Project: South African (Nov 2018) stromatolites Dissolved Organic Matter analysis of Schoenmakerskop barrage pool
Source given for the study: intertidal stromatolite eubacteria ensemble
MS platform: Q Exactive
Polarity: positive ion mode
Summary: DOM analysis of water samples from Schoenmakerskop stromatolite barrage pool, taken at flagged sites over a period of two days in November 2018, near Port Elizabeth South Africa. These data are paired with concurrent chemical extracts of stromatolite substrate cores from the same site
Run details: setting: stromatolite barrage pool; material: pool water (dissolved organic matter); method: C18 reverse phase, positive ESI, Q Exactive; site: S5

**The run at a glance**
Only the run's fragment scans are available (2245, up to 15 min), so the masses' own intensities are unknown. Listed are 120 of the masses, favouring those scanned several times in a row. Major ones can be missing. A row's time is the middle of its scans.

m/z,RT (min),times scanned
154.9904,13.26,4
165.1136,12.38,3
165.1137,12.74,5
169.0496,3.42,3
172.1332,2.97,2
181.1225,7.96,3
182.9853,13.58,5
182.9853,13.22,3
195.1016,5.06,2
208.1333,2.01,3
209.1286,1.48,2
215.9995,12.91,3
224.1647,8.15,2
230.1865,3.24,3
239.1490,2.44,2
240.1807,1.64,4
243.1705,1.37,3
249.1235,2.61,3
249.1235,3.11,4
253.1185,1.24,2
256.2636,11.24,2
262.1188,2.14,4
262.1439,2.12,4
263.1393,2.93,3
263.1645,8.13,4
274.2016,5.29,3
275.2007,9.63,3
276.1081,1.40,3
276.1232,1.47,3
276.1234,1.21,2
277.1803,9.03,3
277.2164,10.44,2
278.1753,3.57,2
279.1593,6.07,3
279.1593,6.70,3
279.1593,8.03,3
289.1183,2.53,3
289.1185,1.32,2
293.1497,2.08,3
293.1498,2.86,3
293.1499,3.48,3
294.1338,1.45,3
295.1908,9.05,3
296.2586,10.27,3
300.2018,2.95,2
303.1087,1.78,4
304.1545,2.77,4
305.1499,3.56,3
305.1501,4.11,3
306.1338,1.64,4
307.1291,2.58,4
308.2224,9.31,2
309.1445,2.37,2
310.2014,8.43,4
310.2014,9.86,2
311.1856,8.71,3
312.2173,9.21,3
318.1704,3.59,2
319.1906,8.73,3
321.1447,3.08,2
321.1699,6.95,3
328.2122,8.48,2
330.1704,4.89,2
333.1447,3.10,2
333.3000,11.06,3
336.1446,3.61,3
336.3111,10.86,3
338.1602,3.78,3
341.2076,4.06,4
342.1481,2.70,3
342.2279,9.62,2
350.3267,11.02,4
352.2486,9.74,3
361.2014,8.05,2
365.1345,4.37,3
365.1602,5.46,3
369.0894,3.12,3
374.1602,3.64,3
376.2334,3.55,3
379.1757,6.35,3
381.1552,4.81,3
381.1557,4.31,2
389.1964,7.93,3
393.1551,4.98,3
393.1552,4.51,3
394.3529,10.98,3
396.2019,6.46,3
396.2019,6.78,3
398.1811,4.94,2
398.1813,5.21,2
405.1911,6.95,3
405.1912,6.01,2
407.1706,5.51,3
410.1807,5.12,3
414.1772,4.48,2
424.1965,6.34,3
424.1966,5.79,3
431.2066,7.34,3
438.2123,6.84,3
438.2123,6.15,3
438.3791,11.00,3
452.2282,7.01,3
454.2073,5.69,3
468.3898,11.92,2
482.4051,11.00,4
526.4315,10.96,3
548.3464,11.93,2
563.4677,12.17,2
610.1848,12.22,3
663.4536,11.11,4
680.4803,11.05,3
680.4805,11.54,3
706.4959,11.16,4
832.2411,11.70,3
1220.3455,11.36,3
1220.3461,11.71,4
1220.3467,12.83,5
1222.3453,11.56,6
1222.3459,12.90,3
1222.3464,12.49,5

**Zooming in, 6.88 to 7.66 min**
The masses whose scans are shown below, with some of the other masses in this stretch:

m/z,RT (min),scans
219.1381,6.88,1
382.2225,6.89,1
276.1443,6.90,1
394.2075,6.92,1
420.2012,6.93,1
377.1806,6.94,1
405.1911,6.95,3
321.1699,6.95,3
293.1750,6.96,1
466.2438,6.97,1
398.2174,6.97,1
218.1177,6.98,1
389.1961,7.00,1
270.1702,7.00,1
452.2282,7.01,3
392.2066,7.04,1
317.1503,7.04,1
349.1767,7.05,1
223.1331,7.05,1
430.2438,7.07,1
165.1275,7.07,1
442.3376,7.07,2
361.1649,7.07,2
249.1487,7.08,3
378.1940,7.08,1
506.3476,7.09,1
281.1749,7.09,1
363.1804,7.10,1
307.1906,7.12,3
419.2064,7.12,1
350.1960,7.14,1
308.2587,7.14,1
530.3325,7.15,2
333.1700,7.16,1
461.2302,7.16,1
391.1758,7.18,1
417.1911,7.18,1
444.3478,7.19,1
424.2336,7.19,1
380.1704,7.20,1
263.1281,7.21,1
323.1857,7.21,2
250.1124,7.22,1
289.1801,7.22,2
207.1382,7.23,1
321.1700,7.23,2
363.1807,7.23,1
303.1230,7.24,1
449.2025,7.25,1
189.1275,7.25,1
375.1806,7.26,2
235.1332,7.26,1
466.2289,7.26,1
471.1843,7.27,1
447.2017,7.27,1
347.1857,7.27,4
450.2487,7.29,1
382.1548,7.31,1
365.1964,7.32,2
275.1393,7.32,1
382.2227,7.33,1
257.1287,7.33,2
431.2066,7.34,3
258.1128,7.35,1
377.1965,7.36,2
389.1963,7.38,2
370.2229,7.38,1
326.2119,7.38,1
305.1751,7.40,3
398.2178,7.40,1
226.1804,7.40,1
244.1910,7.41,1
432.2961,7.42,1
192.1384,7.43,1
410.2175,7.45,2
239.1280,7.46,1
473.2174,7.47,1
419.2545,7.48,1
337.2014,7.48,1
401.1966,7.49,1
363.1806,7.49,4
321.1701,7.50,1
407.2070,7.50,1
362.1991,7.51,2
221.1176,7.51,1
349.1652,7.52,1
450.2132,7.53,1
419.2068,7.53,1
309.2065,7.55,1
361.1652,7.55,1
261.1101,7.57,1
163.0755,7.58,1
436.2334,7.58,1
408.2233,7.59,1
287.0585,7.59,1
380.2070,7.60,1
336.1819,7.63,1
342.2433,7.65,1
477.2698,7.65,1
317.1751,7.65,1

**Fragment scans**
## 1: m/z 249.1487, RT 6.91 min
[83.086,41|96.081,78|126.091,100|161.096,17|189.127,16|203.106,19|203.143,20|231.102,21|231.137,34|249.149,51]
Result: Ion formula C15H21O3+; adduct and structure open.
Peaks: m/z 249.149 C15H21O3+ (precursor); m/z 203.143 C14H19O+ (CH2O2 lost); m/z 203.106 C13H15O2+ (C2H6O lost); m/z 189.127 C13H17O+ (C2H4O2 lost); m/z 161.096 C11H13O+ (C4H8O2 lost); m/z 83.086 C6H11+ (C9H10O3 lost)

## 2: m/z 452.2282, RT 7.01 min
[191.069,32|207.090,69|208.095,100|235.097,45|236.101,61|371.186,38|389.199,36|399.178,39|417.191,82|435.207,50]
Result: Ion formula C23H34NO8+; adduct and structure open.
Peaks: m/z 417.191 C23H29O7+ (H2O + NH3 lost); m/z 371.186 C22H27O5+; m/z 235.097 C13H15O4+

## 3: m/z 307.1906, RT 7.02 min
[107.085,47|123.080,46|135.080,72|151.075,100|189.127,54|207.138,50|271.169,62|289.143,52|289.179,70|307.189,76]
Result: Ion formula C18H27O4+; adduct and structure open.
Chance of each structure for C18H26O4 [M+H]+: CC(C=CC1(O)C(C)=C(C(C)C)C(=O)CC1(C)C)=CC(=O)O, p=19%; Libertalide N, CC1CCC2C(C1)CC1OCC(=CC=O)C(=O)C2(C)C1(C)O, p=6%; none of these, p=75%
Peaks: m/z 307.189 C18H27O4+ (precursor); m/z 289.179 C18H25O3+ (H2O lost); m/z 271.169 C18H23O2+ (2 H2O lost); m/z 207.138 C13H19O2+ (C5H8O2 lost); m/z 189.127 C13H17O+ (C5H10O3 lost); m/z 151.075 C9H11O2+ (C9H16O2 lost); m/z 107.085 C8H11+

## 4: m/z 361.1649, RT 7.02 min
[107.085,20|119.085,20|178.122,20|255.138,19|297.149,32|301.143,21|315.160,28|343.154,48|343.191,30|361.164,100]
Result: Ion C20H25O6+, likely [M+H]+ of C20H24O6; structure open.
Peaks: m/z 361.164 C20H25O6+ (precursor); m/z 343.154 C20H23O5+ (H2O lost); m/z 315.160 C19H23O4+ (CH2O2 lost); m/z 301.143 C18H21O4+ (C2H4O2 lost); m/z 297.149 C19H21O3+ (CH2O2 + H2O lost); m/z 255.138 C17H19O2+ (C3H6O4 lost); m/z 119.085 C9H11+; m/z 107.085 C8H11+

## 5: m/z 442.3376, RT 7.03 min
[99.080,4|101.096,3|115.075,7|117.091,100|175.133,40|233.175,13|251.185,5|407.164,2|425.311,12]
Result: [M+NH4]+ of C21H44O8, probably PPG (7), CC(O)COC(C)COC(C)COC(C)COC(C)COC(C)COC(C)CO. Class: Organooxygen compounds.
Chance of each structure for C21H44O8 [M+NH4]+: PPG (7), CC(O)COC(C)COC(C)COC(C)COC(C)COC(C)COC(C)CO, p=76%; CC(O)COCC(C)OCC(C)OCC(C)OCC(C)OCC(C)OCC(C)O, p=4%; none of these, p=20%
Peaks: m/z 425.311 C21H45O8+ (NH3 lost); m/z 251.185 C12H27O5+ (C9H21NO3 lost); m/z 233.175 C12H25O4+; m/z 175.133 C9H19O3+; m/z 117.091 C6H13O2+; m/z 115.075 C6H11O2+; m/z 99.080 C6H11O+

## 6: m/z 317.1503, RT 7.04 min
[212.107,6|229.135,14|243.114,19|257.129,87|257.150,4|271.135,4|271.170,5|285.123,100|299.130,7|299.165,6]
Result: Ion C17H21N2O4+, likely [M+H]+ of C17H20N2O4; structure open.
Peaks: m/z 285.123 C16H17N2O3+ (CH4O lost); m/z 257.129 C15H17N2O2+ (C2H4O2 lost); m/z 212.107 C14H14NO+ (C3H7NO3 lost)

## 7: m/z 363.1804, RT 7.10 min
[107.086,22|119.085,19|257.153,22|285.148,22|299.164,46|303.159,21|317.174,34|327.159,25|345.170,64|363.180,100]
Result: Ion C20H27O6+, likely [M+H]+ of C20H26O6; structure open.
Peaks: m/z 363.180 C20H27O6+ (precursor); m/z 345.170 C20H25O5+ (H2O lost); m/z 327.159 C20H23O4+ (2 H2O lost); m/z 317.174 C19H25O4+ (CH2O2 lost); m/z 303.159 C18H23O4+ (C2H4O2 lost); m/z 299.164 C19H23O3+ (CH2O2 + H2O lost); m/z 285.148 C18H21O3+ (C2H6O3 lost); m/z 257.153 C17H21O2+ (C3H6O4 lost); m/z 119.085 C9H11+; m/z 107.086 C8H11+

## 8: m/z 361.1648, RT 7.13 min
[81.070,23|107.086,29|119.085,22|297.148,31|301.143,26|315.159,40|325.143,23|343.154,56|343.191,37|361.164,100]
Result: Ion C20H25O6+, likely [M+H]+ of C20H24O6; structure open.
Peaks: m/z 361.164 C20H25O6+ (precursor); m/z 343.154 C20H23O5+ (H2O lost); m/z 325.143 C20H21O4+ (2 H2O lost); m/z 315.159 C19H23O4+ (CH2O2 lost); m/z 301.143 C18H21O4+ (C2H4O2 lost); m/z 297.148 C19H21O3+ (CH2O2 + H2O lost); m/z 119.085 C9H11+; m/z 107.086 C8H11+; m/z 81.070 C6H9+

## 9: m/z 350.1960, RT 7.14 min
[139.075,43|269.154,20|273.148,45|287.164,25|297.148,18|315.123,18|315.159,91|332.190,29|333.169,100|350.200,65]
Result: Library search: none. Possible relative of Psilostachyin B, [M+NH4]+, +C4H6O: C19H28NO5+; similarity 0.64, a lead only. Tentative formulas, best first: C19H28NO5+, score 0.89. If right, neutral C19H24O5, [M+NH4]+. If C19H28NO5+: assigned product ions: 333.169 C19H25O5+, 315.159 C19H23O4+, 297.148 C19H21O3+, 287.164 C18H23O3+, 273.148 C17H21O3+, 269.154 C18H21O2+, 139.075 C8H11O2+. Precursor loses NH3 to 333.169, H2O + NH3 to 315.159.

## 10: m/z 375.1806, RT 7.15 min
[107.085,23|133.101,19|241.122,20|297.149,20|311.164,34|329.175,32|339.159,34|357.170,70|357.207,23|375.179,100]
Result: Ion formula C21H27O6+; adduct and structure open.
Peaks: m/z 375.179 C21H27O6+ (precursor); m/z 357.170 C21H25O5+ (H2O lost); m/z 339.159 C21H23O4+ (2 H2O lost); m/z 329.175 C20H25O4+ (CH2O2 lost); m/z 311.164 C20H23O3+ (CH2O2 + H2O lost); m/z 297.149 C19H21O3+ (C2H6O3 lost); m/z 241.122 C16H17O2+ (C5H10O4 lost); m/z 107.085 C8H11+

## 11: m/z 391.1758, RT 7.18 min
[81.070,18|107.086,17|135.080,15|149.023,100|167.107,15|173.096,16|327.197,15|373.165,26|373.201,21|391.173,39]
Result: Tentatively Salvinorin B, COC(=O)C1CC(O)C(=O)C2C1(C)CCC1C(=O)OC(c3ccoc3)CC12C (C21H26O7, [M+H]+).
Chance of each structure for C21H26O7 [M+H]+: Salvinorin B, COC(=O)C1CC(O)C(=O)C2C1(C)CCC1C(=O)OC(c3ccoc3)CC12C, p=54%; COC1=CC(O)C2CC3OC(=O)CC4C(C)=C(OC)C(=O)C(C2(C)C1=O)C34C, p=6%; COC1=C(C)C2C(O)C(=O)OC3CC4C(C)C=C(O)C(=O)C4(C)C(C1=O)C32C, p=3%; none of these, p=37%
Peaks: m/z 391.173 C21H27O7+ (precursor); m/z 373.165 C21H25O6+ (H2O lost); m/z 173.096 C12H13O+; m/z 167.107 C10H15O2+; m/z 149.023 C8H5O3+; m/z 107.086 C8H11+; m/z 81.070 C6H9+

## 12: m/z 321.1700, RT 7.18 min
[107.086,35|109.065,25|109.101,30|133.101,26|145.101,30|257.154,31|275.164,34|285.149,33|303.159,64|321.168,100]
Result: Ion C18H25O5+, likely [M+H]+ of C18H24O5; structure open.
Peaks: m/z 321.168 C18H25O5+ (precursor); m/z 303.159 C18H23O4+ (H2O lost); m/z 285.149 C18H21O3+ (2 H2O lost); m/z 275.164 C17H23O3+ (CH2O2 lost); m/z 257.154 C17H21O2+ (CH2O2 + H2O lost); m/z 145.101 C11H13+ (C7H12O5 lost); m/z 109.101 C8H13+; m/z 109.065 C7H9O+; m/z 107.086 C8H11+

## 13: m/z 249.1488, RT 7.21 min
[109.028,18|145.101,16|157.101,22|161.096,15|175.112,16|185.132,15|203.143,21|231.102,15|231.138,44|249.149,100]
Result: Ion C15H21O3+, likely [M+H]+ of C15H20O3; structure open. Class: Prenol lipids.
Peaks: m/z 249.149 C15H21O3+ (precursor); m/z 231.138 C15H19O2+ (H2O lost); m/z 203.143 C14H19O+ (CH2O2 lost); m/z 185.132 C14H17+ (CH2O2 + H2O lost); m/z 175.112 C12H15O+ (C3H6O2 lost); m/z 161.096 C11H13O+ (C4H8O2 lost); m/z 157.101 C12H13+ (C3H8O3 lost); m/z 145.101 C11H13+ (C4H8O3 lost); m/z 109.028 C6H5O2+ (C9H16O lost)

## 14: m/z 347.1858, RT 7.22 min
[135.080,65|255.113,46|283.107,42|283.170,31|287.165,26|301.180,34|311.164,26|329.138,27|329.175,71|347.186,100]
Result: Ion formula C20H27O5+; adduct and structure open.
Peaks: m/z 347.186 C20H27O5+ (precursor); m/z 329.175 C20H25O4+ (H2O lost); m/z 311.164 C20H23O3+ (2 H2O lost); m/z 301.180 C19H25O3+ (CH2O2 lost); m/z 287.165 C18H23O3+ (C2H4O2 lost); m/z 283.170 C19H23O2+ (CH2O2 + H2O lost)

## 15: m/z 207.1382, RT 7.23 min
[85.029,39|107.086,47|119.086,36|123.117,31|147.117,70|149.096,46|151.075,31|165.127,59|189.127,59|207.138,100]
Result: Ion formula C13H19O2+; adduct and structure open. Possibly formed in the source.
Peaks: m/z 207.138 C13H19O2+ (precursor); m/z 189.127 C13H17O+ (H2O lost); m/z 165.127 C11H17O+ (C2H2O lost); m/z 151.075 C9H11O2+ (C4H8 lost); m/z 149.096 C10H13O+ (C3H6O lost); m/z 147.117 C11H15+ (C2H4O2 lost); m/z 123.117 C9H15+ (C4H4O2 lost); m/z 119.086 C9H11+ (C4H8O2 lost); m/z 107.086 C8H11+ (C5H8O2 lost); m/z 85.029 C4H5O2+ (C9H14 lost)

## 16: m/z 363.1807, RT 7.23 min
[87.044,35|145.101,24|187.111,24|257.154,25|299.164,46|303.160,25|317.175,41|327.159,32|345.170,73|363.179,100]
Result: Ion formula C20H27O6+; adduct and structure open.
Peaks: m/z 363.179 C20H27O6+ (precursor); m/z 345.170 C20H25O5+ (H2O lost); m/z 327.159 C20H23O4+ (2 H2O lost); m/z 317.175 C19H25O4+ (CH2O2 lost); m/z 303.160 C18H23O4+ (C2H4O2 lost); m/z 299.164 C19H23O3+ (CH2O2 + H2O lost); m/z 257.154 C17H21O2+ (C3H6O4 lost); m/z 187.111 C13H15O+ (C7H12O5 lost); m/z 145.101 C11H13+; m/z 87.044 C4H7O2+

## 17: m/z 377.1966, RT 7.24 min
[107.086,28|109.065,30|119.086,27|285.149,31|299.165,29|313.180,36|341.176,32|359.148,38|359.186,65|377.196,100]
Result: Ion C21H29O6+, likely [M+H]+ of C21H28O6; structure open.
Peaks: m/z 377.196 C21H29O6+ (precursor); m/z 359.186 C21H27O5+ (H2O lost); m/z 341.176 C21H25O4+ (2 H2O lost); m/z 313.180 C20H25O3+ (CH2O2 + H2O lost); m/z 299.165 C19H23O3+ (C2H6O3 lost); m/z 285.149 C18H21O3+ (C3H8O3 lost); m/z 119.086 C9H11+; m/z 109.065 C7H9O+; m/z 107.086 C8H11+

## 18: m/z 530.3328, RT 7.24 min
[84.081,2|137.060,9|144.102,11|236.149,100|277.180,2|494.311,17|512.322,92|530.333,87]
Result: Best ion formula, uncertain: C27H48NO9+.
Peaks: m/z 530.333 C27H48NO9+ (precursor); m/z 512.322 C27H46NO8+ (H2O lost); m/z 494.311 C27H44NO7+ (2 H2O lost); m/z 236.149 C10H22NO5+; m/z 144.102 C7H14NO2+; m/z 137.060 C8H9O2+

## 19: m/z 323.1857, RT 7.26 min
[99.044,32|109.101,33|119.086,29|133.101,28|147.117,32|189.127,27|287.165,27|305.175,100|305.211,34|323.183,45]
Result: Ion formula C18H27O5+; adduct and structure open.
Peaks: m/z 323.183 C18H27O5+ (precursor); m/z 305.175 C18H25O4+ (H2O lost); m/z 287.165 C18H23O3+ (2 H2O lost); m/z 189.127 C13H17O+ (C5H10O4 lost); m/z 147.117 C11H15+ (C7H12O5 lost); m/z 119.086 C9H11+; m/z 109.101 C8H13+; m/z 99.044 C5H7O2+

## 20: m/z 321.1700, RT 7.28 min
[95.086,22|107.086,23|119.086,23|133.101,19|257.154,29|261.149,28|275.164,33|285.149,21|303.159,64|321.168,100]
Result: Ion C18H25O5+, likely [M+H]+ of C18H24O5; structure open.
Peaks: m/z 321.168 C18H25O5+ (precursor); m/z 303.159 C18H23O4+ (H2O lost); m/z 285.149 C18H21O3+ (2 H2O lost); m/z 275.164 C17H23O3+ (CH2O2 lost); m/z 261.149 C16H21O3+ (C2H4O2 lost); m/z 257.154 C17H21O2+ (CH2O2 + H2O lost); m/z 119.086 C9H11+; m/z 107.086 C8H11+; m/z 95.086 C7H11+

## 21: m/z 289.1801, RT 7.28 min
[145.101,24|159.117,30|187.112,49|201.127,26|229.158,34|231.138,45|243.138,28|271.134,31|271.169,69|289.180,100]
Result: Ion formula C18H25O3+; adduct and structure open.
Peaks: m/z 289.180 C18H25O3+ (precursor); m/z 271.169 C18H23O2+ (H2O lost); m/z 243.138 C16H19O2+ (C2H6O lost); m/z 231.138 C15H19O2+ (C3H6O lost); m/z 229.158 C16H21O+ (C2H4O2 lost); m/z 201.127 C14H17O+ (C4H8O2 lost); m/z 187.112 C13H15O+ (C5H10O2 lost); m/z 159.117 C12H15+ (C6H10O3 lost); m/z 145.101 C11H13+ (C7H12O3 lost)

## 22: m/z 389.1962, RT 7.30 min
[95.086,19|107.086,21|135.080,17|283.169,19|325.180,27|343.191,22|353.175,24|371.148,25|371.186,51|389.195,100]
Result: Ion C22H29O6+, likely [M+H]+ of C22H28O6; structure open.
Chance of each structure for C22H28O6 [M+H]+: Quassin, COC1=CC(C)C2CC3OC(=O)CC4C(C)=C(OC)C(=O)C(C2(C)C1=O)C34C, p=27%; CC12CCC(=O)C=C1CCC1C2C(=O)CC2(C)C1CCC21OC(=O)C(O)C1O, p=12%; COC1=CC(C)C2CC3OC(=O)C=C4C(C)C5OCOC5C(C43C)C2(C)C1=O, p=7%; COC1=CC(C)C2CC3OC(=O)CC4C(C)=C(CO)C(=O)C(C2(C)C1=O)C34C, p=4%; none of these, p=50%
Peaks: m/z 389.195 C22H29O6+ (precursor); m/z 371.186 C22H27O5+ (H2O lost); m/z 353.175 C22H25O4+ (2 H2O lost); m/z 343.191 C21H27O4+ (CH2O2 lost); m/z 325.180 C21H25O3+ (CH2O2 + H2O lost); m/z 283.169 C19H23O2+ (C3H6O4 lost); m/z 107.086 C8H11+; m/z 95.086 C7H11+

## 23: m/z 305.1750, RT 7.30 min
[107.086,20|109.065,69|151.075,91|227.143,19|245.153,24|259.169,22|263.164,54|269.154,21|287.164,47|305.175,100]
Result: Ion formula C18H25O4+; adduct and structure open.
Peaks: m/z 305.175 C18H25O4+ (precursor); m/z 287.164 C18H23O3+ (H2O lost); m/z 269.154 C18H21O2+ (2 H2O lost); m/z 263.164 C16H23O3+ (C2H2O lost); m/z 259.169 C17H23O2+ (CH2O2 lost); m/z 245.153 C16H21O2+ (C2H4O2 lost); m/z 227.143 C16H19O+ (C2H6O3 lost); m/z 151.075 C9H11O2+ (C9H14O2 lost); m/z 109.065 C7H9O+ (C11H16O3 lost); m/z 107.086 C8H11+ (C10H14O4 lost)

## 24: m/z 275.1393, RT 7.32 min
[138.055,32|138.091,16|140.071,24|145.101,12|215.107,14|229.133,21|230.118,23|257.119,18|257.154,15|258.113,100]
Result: Ion formula C15H19N2O3+; adduct and structure open.
Peaks: m/z 258.113 C15H16NO3+ (NH3 lost); m/z 230.118 C14H16NO2+ (CH3NO lost); m/z 229.133 C14H17N2O+ (CH2O2 lost); m/z 215.107 C14H15O2+ (CH4N2O lost); m/z 145.101 C11H13+ (C4H6N2O3 lost); m/z 140.071 C7H10NO2+ (C8H9NO lost); m/z 138.091 C8H12NO+ (C7H7NO2 lost); m/z 138.055 C7H8NO2+ (C8H11NO lost)

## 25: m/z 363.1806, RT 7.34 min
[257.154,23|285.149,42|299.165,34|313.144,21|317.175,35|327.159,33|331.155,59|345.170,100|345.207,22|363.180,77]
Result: Ion C20H27O6+, likely [M+H]+ of C20H26O6; structure open.
Peaks: m/z 363.180 C20H27O6+ (precursor); m/z 345.170 C20H25O5+ (H2O lost); m/z 327.159 C20H23O4+ (2 H2O lost); m/z 317.175 C19H25O4+ (CH2O2 lost); m/z 313.144 C19H21O4+; m/z 299.165 C19H23O3+ (CH2O2 + H2O lost); m/z 285.149 C18H21O3+ (C2H6O3 lost); m/z 257.154 C17H21O2+ (C3H6O4 lost)

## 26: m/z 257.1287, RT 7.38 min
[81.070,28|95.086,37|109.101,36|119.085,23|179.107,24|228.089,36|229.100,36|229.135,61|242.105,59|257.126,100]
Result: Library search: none. No confident formula. Fragments with one fitting formula: 119.085 C9H11+, 109.101 C8H13+, 95.086 C7H11+, 81.070 C6H9+.

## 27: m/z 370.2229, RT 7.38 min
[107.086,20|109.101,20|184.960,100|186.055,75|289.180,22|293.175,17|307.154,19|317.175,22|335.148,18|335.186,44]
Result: Ion formula C19H32NO6+; adduct and structure open. A better scan would help confirm this.
Peaks: m/z 335.186 C19H27O5+ (H2O + NH3 lost); m/z 317.175 C19H25O4+ (2 H2O + NH3 lost); m/z 307.154 C17H23O5+; m/z 293.175 C17H25O4+ (C2H7NO2 lost); m/z 289.180 C18H25O3+; m/z 186.055 C11H8NO2+; m/z 109.101 C8H13+; m/z 107.086 C8H11+

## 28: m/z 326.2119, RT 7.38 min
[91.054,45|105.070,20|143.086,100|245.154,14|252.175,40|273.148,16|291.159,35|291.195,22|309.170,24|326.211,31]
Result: [M+H]+ of C21H27NO2, probably Norpropoxyphene, CCC(=O)OC(Cc1ccccc1)(c1ccccc1)C(C)CNC.
Chance of each structure for C21H27NO2 [M+H]+: Norpropoxyphene, CCC(=O)OC(Cc1ccccc1)(c1ccccc1)C(C)CNC, p=82%; [3-(dimethylamino)-2-methyl-1,1-diphenylpropyl] propanoate, CCC(=O)OC(c1ccccc1)(c1ccccc1)C(C)CN(C)C, p=5%; none of these, p=13%
Peaks: m/z 326.211 C21H28NO2+ (precursor); m/z 252.175 C18H22N+ from *C(Cc1ccccc1)(c1ccccc1)C(C)CNC; m/z 245.154 C16H21O2+ (C5H7N lost); m/z 143.086 C11H11+ (C10H17NO2 lost); m/z 105.070 C8H9+; m/z 91.054 C7H7+ benzyl/tropylium

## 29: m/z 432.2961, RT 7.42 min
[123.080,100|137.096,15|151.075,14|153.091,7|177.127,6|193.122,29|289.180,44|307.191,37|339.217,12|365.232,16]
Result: Ion C22H42NO7+, likely [M+NH4]+ of C22H38O7; structure open.
Chance of each structure for C22H38O7 [M+NH4]+: CCC1OC(=O)C(C)C(=O)C(C)CC(C)(OC)CC(C)C(=O)C(C)C(O)C1(C)O, p=11%; COC1C(C)CC2(CO2)C(=O)C(C)C(O)C(C)C(C)OC(=O)C(C)C(OC)C1C, p=5%; CCC1OC(=O)C(C)C(O)C(C)C2OC3(OC1(C)C(O)C3C)C(C)CC2(C)OC, p=4%; none of these, p=80%
Peaks: m/z 365.232 C21H33O5+; m/z 339.217 C19H31O5+; m/z 193.122 C12H17O2+; m/z 177.127 C12H17O+; m/z 153.091 C9H13O2+; m/z 151.075 C9H11O2+; m/z 137.096 C9H13O+

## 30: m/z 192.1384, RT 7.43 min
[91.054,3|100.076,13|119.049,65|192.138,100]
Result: Tentatively DEET, CCN(CC)C(=O)c1cccc(C)c1 (C12H17NO, [M+H]+). Class: Benzene and substituted derivatives.
Chance of each structure for C12H17NO [M+H]+: DEET, CCN(CC)C(=O)c1cccc(C)c1, p=61%; none of these, p=39%
Peaks: m/z 192.138 C12H18NO+ (precursor); m/z 119.049 C8H7O+ (C4H11N lost); m/z 100.076 C5H10NO+ (C7H8 lost); m/z 91.054 C7H7+ (C5H11NO lost)

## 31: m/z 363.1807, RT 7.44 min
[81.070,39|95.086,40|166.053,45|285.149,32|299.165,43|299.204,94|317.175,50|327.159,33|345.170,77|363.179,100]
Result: Ion C20H27O6+, likely [M+H]+ of C20H26O6; structure open.
Peaks: m/z 363.179 C20H27O6+ (precursor); m/z 345.170 C20H25O5+ (H2O lost); m/z 327.159 C20H23O4+ (2 H2O lost); m/z 317.175 C19H25O4+ (CH2O2 lost); m/z 299.165 C19H23O3+ (CH2O2 + H2O lost); m/z 285.149 C18H21O3+ (C2H6O3 lost); m/z 95.086 C7H11+; m/z 81.070 C6H9+

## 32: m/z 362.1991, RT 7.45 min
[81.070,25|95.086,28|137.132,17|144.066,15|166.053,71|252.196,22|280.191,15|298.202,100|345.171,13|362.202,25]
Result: Best ion formula, uncertain: C17H32NO5S+.
Peaks: m/z 362.202 C17H32NO5S+ (precursor); m/z 298.202 C16H28NO4+ (CH4OS lost); m/z 280.191 C16H26NO3+; m/z 252.196 C15H26NO2+ (C2H6O3S lost); m/z 166.053 C5H12NO3S+ (C12H20O2 lost); m/z 144.066 C6H10NO3+; m/z 137.132 C10H17+; m/z 95.086 C7H11+; m/z 81.070 C6H9+

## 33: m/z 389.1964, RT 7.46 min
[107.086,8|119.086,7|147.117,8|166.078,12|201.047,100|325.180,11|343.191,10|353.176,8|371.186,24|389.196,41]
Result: Ion C22H29O6+, likely [M+H]+ of C22H28O6; structure open.

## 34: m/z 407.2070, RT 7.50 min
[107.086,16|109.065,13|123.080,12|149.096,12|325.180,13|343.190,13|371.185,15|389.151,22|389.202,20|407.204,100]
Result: Best ion formula, uncertain: C22H31O7+.
Peaks: m/z 407.204 C22H31O7+ (precursor); m/z 371.185 C22H27O5+ (2 H2O lost); m/z 343.190 C21H27O4+ (CH2O2 + H2O lost); m/z 325.180 C21H25O3+; m/z 149.096 C10H13O+; m/z 109.065 C7H9O+; m/z 107.086 C8H11+

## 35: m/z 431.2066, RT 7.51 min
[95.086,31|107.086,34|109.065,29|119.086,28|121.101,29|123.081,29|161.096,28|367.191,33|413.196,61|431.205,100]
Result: Ion C24H31O7+, likely [M+H]+ of C24H30O7; structure open. A better scan would help confirm this.
Peaks: m/z 431.205 C24H31O7+ (precursor); m/z 413.196 C24H29O6+ (H2O lost); m/z 367.191 C23H27O4+ (CH2O2 + H2O lost); m/z 161.096 C11H13O+; m/z 119.086 C9H11+; m/z 109.065 C7H9O+; m/z 107.086 C8H11+; m/z 95.086 C7H11+

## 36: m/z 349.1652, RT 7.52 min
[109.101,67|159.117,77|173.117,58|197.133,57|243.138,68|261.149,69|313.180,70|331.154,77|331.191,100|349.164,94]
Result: Ion formula C19H25O6+; adduct and structure open.
Chance of each structure for C19H24O6 [M+H]+: Abyssomicin I, CC1CCC(=O)C2=C3OC4(C)C(C)CC3(OC2=O)C(C=CC1O)C4O, p=8%; Abybetaomicin H, CC1CC(C)C(=O)C2=C3OC4C(C)CC3(OC2=O)C(CCC1=O)C4O, p=5%; none of these, p=87%
Peaks: m/z 349.164 C19H25O6+ (precursor); m/z 331.154 C19H23O5+ (H2O lost); m/z 261.149 C16H21O3+ (C3H4O3 lost); m/z 243.138 C16H19O2+ (C3H6O4 lost); m/z 197.133 C15H17+ (C4H8O6 lost); m/z 173.117 C9H17O3+ (C10H8O3 lost); m/z 159.117 C12H15+ (C7H10O6 lost); m/z 109.101 C8H13+

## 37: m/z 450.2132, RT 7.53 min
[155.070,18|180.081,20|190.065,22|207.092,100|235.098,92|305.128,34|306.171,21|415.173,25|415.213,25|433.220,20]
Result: Ion C24H28N5O4+, likely [M+H]+ of C24H27N5O4; structure open.
Chance of each structure for C24H27N5O4 [M+H]+: CC(=O)CCC(=O)N(Cc1ccc(-c2ccccc2-c2nn[nH]n2)cc1)C(C(=O)O)C(C)C, p=47%; none of these, p=53%
Peaks: m/z 306.171 C18H20N5+ (C6H8O4 lost); m/z 305.128 C19H17N2O2+ (C5H11N3O2 lost); m/z 235.098 C14H11N4+; m/z 207.092 C14H11N2+; m/z 190.065 C14H8N+; m/z 180.081 C13H10N+; m/z 155.070 C8H11O3+

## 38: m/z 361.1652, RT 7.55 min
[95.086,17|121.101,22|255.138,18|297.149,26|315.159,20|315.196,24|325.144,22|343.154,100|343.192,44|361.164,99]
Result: Ion C20H25O6+, likely [M+H]+ of C20H24O6; structure open.
Peaks: m/z 361.164 C20H25O6+ (precursor); m/z 343.154 C20H23O5+ (H2O lost); m/z 325.144 C20H21O4+ (2 H2O lost); m/z 315.159 C19H23O4+ (CH2O2 lost); m/z 297.149 C19H21O3+ (CH2O2 + H2O lost); m/z 255.138 C17H19O2+ (C3H6O4 lost); m/z 95.086 C7H11+

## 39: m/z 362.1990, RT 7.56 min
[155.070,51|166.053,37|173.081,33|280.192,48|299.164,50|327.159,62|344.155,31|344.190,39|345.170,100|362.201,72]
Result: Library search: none. No confident formula. Fragments with one fitting formula: 173.081 C8H13O4+, 155.070 C8H11O3+.

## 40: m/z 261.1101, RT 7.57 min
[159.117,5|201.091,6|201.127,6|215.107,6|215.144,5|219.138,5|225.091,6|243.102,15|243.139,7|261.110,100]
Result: Ion C13H18NaO4+, likely [M+Na]+ of C13H18O4; structure open. A better scan would help confirm this.
Peaks: m/z 261.110 C13H18NaO4+ (precursor); m/z 201.091 C13H13O2+; m/z 159.117 C12H15+ (CH3NaO4 lost)

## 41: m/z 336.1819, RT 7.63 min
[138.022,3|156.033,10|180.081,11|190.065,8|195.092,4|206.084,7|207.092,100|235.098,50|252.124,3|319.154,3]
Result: [M+H]+ of C19H21N5O, probably N-[[4-[2-(2H-tetrazol-5-yl)phenyl]phenyl]methyl]pentanamide, CCCCC(=O)NCc1ccc(-c2ccccc2-c2nn[nH]n2)cc1. Class: Benzene and substituted derivatives.
Chance of each structure for C19H21N5O [M+H]+: N-[[4-[2-(2H-tetrazol-5-yl)phenyl]phenyl]methyl]pentanamide, CCCCC(=O)NCc1ccc(-c2ccccc2-c2nn[nH]n2)cc1, p=74%; none of these, p=26%
Peaks: m/z 235.098 C14H11N4+ from *Cc1ccc(-c2ccccc2-c2nn[nH]n2)cc1; m/z 207.092 C14H11N2+ (C5H11N3O lost); m/z 195.092 C13H11N2+ (C6H11N3O lost); m/z 190.065 C14H8N+ (C5H14N4O lost); m/z 180.081 C13H10N+ (C6H12N4O lost)

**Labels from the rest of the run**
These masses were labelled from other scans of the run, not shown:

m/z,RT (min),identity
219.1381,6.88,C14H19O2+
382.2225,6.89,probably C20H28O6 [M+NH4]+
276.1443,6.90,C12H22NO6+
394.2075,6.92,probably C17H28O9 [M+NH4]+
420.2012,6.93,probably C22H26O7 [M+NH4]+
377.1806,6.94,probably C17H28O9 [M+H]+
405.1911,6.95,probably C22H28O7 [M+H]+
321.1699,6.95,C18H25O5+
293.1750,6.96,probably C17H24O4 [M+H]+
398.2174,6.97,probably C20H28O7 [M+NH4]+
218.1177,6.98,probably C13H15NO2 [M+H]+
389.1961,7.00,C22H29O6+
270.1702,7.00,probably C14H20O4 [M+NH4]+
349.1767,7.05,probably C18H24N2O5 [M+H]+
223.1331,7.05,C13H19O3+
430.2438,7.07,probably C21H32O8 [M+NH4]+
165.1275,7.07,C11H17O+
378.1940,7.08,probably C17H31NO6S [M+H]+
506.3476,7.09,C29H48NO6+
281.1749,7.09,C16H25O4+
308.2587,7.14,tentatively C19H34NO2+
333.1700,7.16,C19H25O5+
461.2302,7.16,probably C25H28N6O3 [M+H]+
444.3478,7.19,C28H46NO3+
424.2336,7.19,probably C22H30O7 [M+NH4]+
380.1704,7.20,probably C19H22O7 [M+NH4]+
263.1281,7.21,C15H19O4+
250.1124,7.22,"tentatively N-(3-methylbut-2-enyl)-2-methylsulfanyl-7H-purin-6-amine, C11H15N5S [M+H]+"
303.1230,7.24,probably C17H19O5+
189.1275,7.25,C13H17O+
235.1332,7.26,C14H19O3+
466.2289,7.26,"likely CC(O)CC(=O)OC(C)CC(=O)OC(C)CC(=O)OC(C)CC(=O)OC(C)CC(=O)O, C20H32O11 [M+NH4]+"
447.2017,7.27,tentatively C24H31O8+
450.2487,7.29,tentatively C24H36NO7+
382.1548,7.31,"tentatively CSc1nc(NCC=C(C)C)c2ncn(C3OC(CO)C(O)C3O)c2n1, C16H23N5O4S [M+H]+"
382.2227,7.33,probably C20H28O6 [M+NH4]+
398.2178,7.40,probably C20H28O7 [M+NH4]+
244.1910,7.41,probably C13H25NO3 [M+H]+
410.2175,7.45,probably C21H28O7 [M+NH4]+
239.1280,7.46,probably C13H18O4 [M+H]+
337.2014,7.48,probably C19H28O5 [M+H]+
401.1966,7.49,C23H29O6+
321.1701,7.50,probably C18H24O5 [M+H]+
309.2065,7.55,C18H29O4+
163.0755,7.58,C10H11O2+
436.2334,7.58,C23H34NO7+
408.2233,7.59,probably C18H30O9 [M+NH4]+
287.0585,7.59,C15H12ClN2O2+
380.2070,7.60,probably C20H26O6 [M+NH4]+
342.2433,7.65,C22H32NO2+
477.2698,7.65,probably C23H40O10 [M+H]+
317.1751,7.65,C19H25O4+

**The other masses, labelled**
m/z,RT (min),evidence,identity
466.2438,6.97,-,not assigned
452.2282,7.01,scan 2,C23H34NO8+
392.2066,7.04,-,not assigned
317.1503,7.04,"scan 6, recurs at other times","probably C17H20N2O4 [M+H]+ (perhaps background, or a peak's tail)"
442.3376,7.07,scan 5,"likely PPG (7), C21H44O8 [M+NH4]+, usually a lab contaminant"
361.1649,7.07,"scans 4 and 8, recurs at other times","probably C20H24O6 [M+H]+ (perhaps background, or a peak's tail)"
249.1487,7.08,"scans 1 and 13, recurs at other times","probably C15H20O3 [M+H]+ (perhaps background, or a peak's tail)"
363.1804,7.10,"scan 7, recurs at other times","probably C20H26O6 [M+H]+ (perhaps background, or a peak's tail)"
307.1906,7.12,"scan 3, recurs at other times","C18H27O4+ (perhaps background, or a peak's tail)"
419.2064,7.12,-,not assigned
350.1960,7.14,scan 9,not assigned
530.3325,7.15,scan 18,tentatively C27H48NO9+
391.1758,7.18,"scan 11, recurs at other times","tentatively Salvinorin B, C21H26O7 [M+H]+ (perhaps background, or a peak's tail)"
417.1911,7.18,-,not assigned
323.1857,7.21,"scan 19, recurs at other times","C18H27O5+ (perhaps background, or a peak's tail)"
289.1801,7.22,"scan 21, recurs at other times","C18H25O3+ (perhaps background, or a peak's tail)"
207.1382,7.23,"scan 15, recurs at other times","C13H19O2+ (perhaps background, or a peak's tail)"
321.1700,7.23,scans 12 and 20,probably C18H24O5 [M+H]+
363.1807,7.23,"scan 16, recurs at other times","C20H27O6+ (perhaps background, or a peak's tail)"
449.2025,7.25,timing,probably [M+H]+ of the molecule that gives 466.2289 (C20H32O11)
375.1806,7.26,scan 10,C21H27O6+
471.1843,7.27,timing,probably [M+Na]+ of the molecule that gives 466.2289 (C20H32O11)
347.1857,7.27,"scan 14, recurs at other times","C20H27O5+ (perhaps background, or a peak's tail)"
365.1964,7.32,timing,probably [M+H]+ of the molecule that gives 382.2227 (C20H28O6)
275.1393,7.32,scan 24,C15H19N2O3+
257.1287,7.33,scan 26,not assigned
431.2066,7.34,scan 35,probably C24H30O7 [M+H]+
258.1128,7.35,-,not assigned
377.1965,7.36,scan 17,probably C21H28O6 [M+H]+
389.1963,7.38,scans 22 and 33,probably C22H28O6 [M+H]+
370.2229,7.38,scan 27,probably C19H32NO6+
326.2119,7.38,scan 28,"likely Norpropoxyphene, C21H27NO2 [M+H]+"
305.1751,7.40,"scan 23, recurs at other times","C18H25O4+ (perhaps background, or a peak's tail)"
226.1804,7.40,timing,probably [M+H-H2O]+ of the molecule that gives 244.1910 (C13H25NO3)
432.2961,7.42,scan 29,probably C22H38O7 [M+NH4]+
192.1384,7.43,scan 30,"tentatively DEET, C12H17NO [M+H]+"
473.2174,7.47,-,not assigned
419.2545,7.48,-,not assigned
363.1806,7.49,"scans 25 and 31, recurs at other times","probably C20H26O6 [M+H]+ (perhaps background, or a peak's tail)"
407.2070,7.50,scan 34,tentatively C22H31O7+
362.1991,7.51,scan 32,tentatively C17H32NO5S+
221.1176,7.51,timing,probably [M+H-H2O]+ of the molecule that gives 261.1101 (C13H18O4)
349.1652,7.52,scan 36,C19H25O6+
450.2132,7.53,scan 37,probably C24H27N5O4 [M+H]+
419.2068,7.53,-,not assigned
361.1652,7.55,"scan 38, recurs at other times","probably C20H24O6 [M+H]+ (perhaps background, or a peak's tail)"
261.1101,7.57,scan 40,probably C13H18O4 [M+Na]+
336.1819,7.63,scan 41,"likely N-[[4-[2-(2H-tetrazol-5-yl)phenyl]phenyl]methyl]pentanamide, C19H21N5O [M+H]+"

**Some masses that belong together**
- At 7.26 min, 3 masses probably come from one molecule, likely CC(O)CC(=O)OC(C)CC(=O)OC(C)CC(=O)OC(C)CC(=O)OC(C)CC(=O)O (C20H32O11): 466.2289 [M+NH4]+, 449.2025 [M+H]+ and 471.1843 [M+Na]+.
- At 7.33 min, 2 masses probably come from one molecule, C20H28O6: 382.2227 [M+NH4]+ and 365.1964 [M+H]+.
- At 7.41 min, 2 masses probably come from one molecule, C13H25NO3: 244.1910 [M+H]+ and 226.1804 [M+H-H2O]+.
- At 7.57 min, 2 masses probably come from one molecule, C13H18O4: 261.1101 [M+Na]+ and 221.1176 [M+H-H2O]+.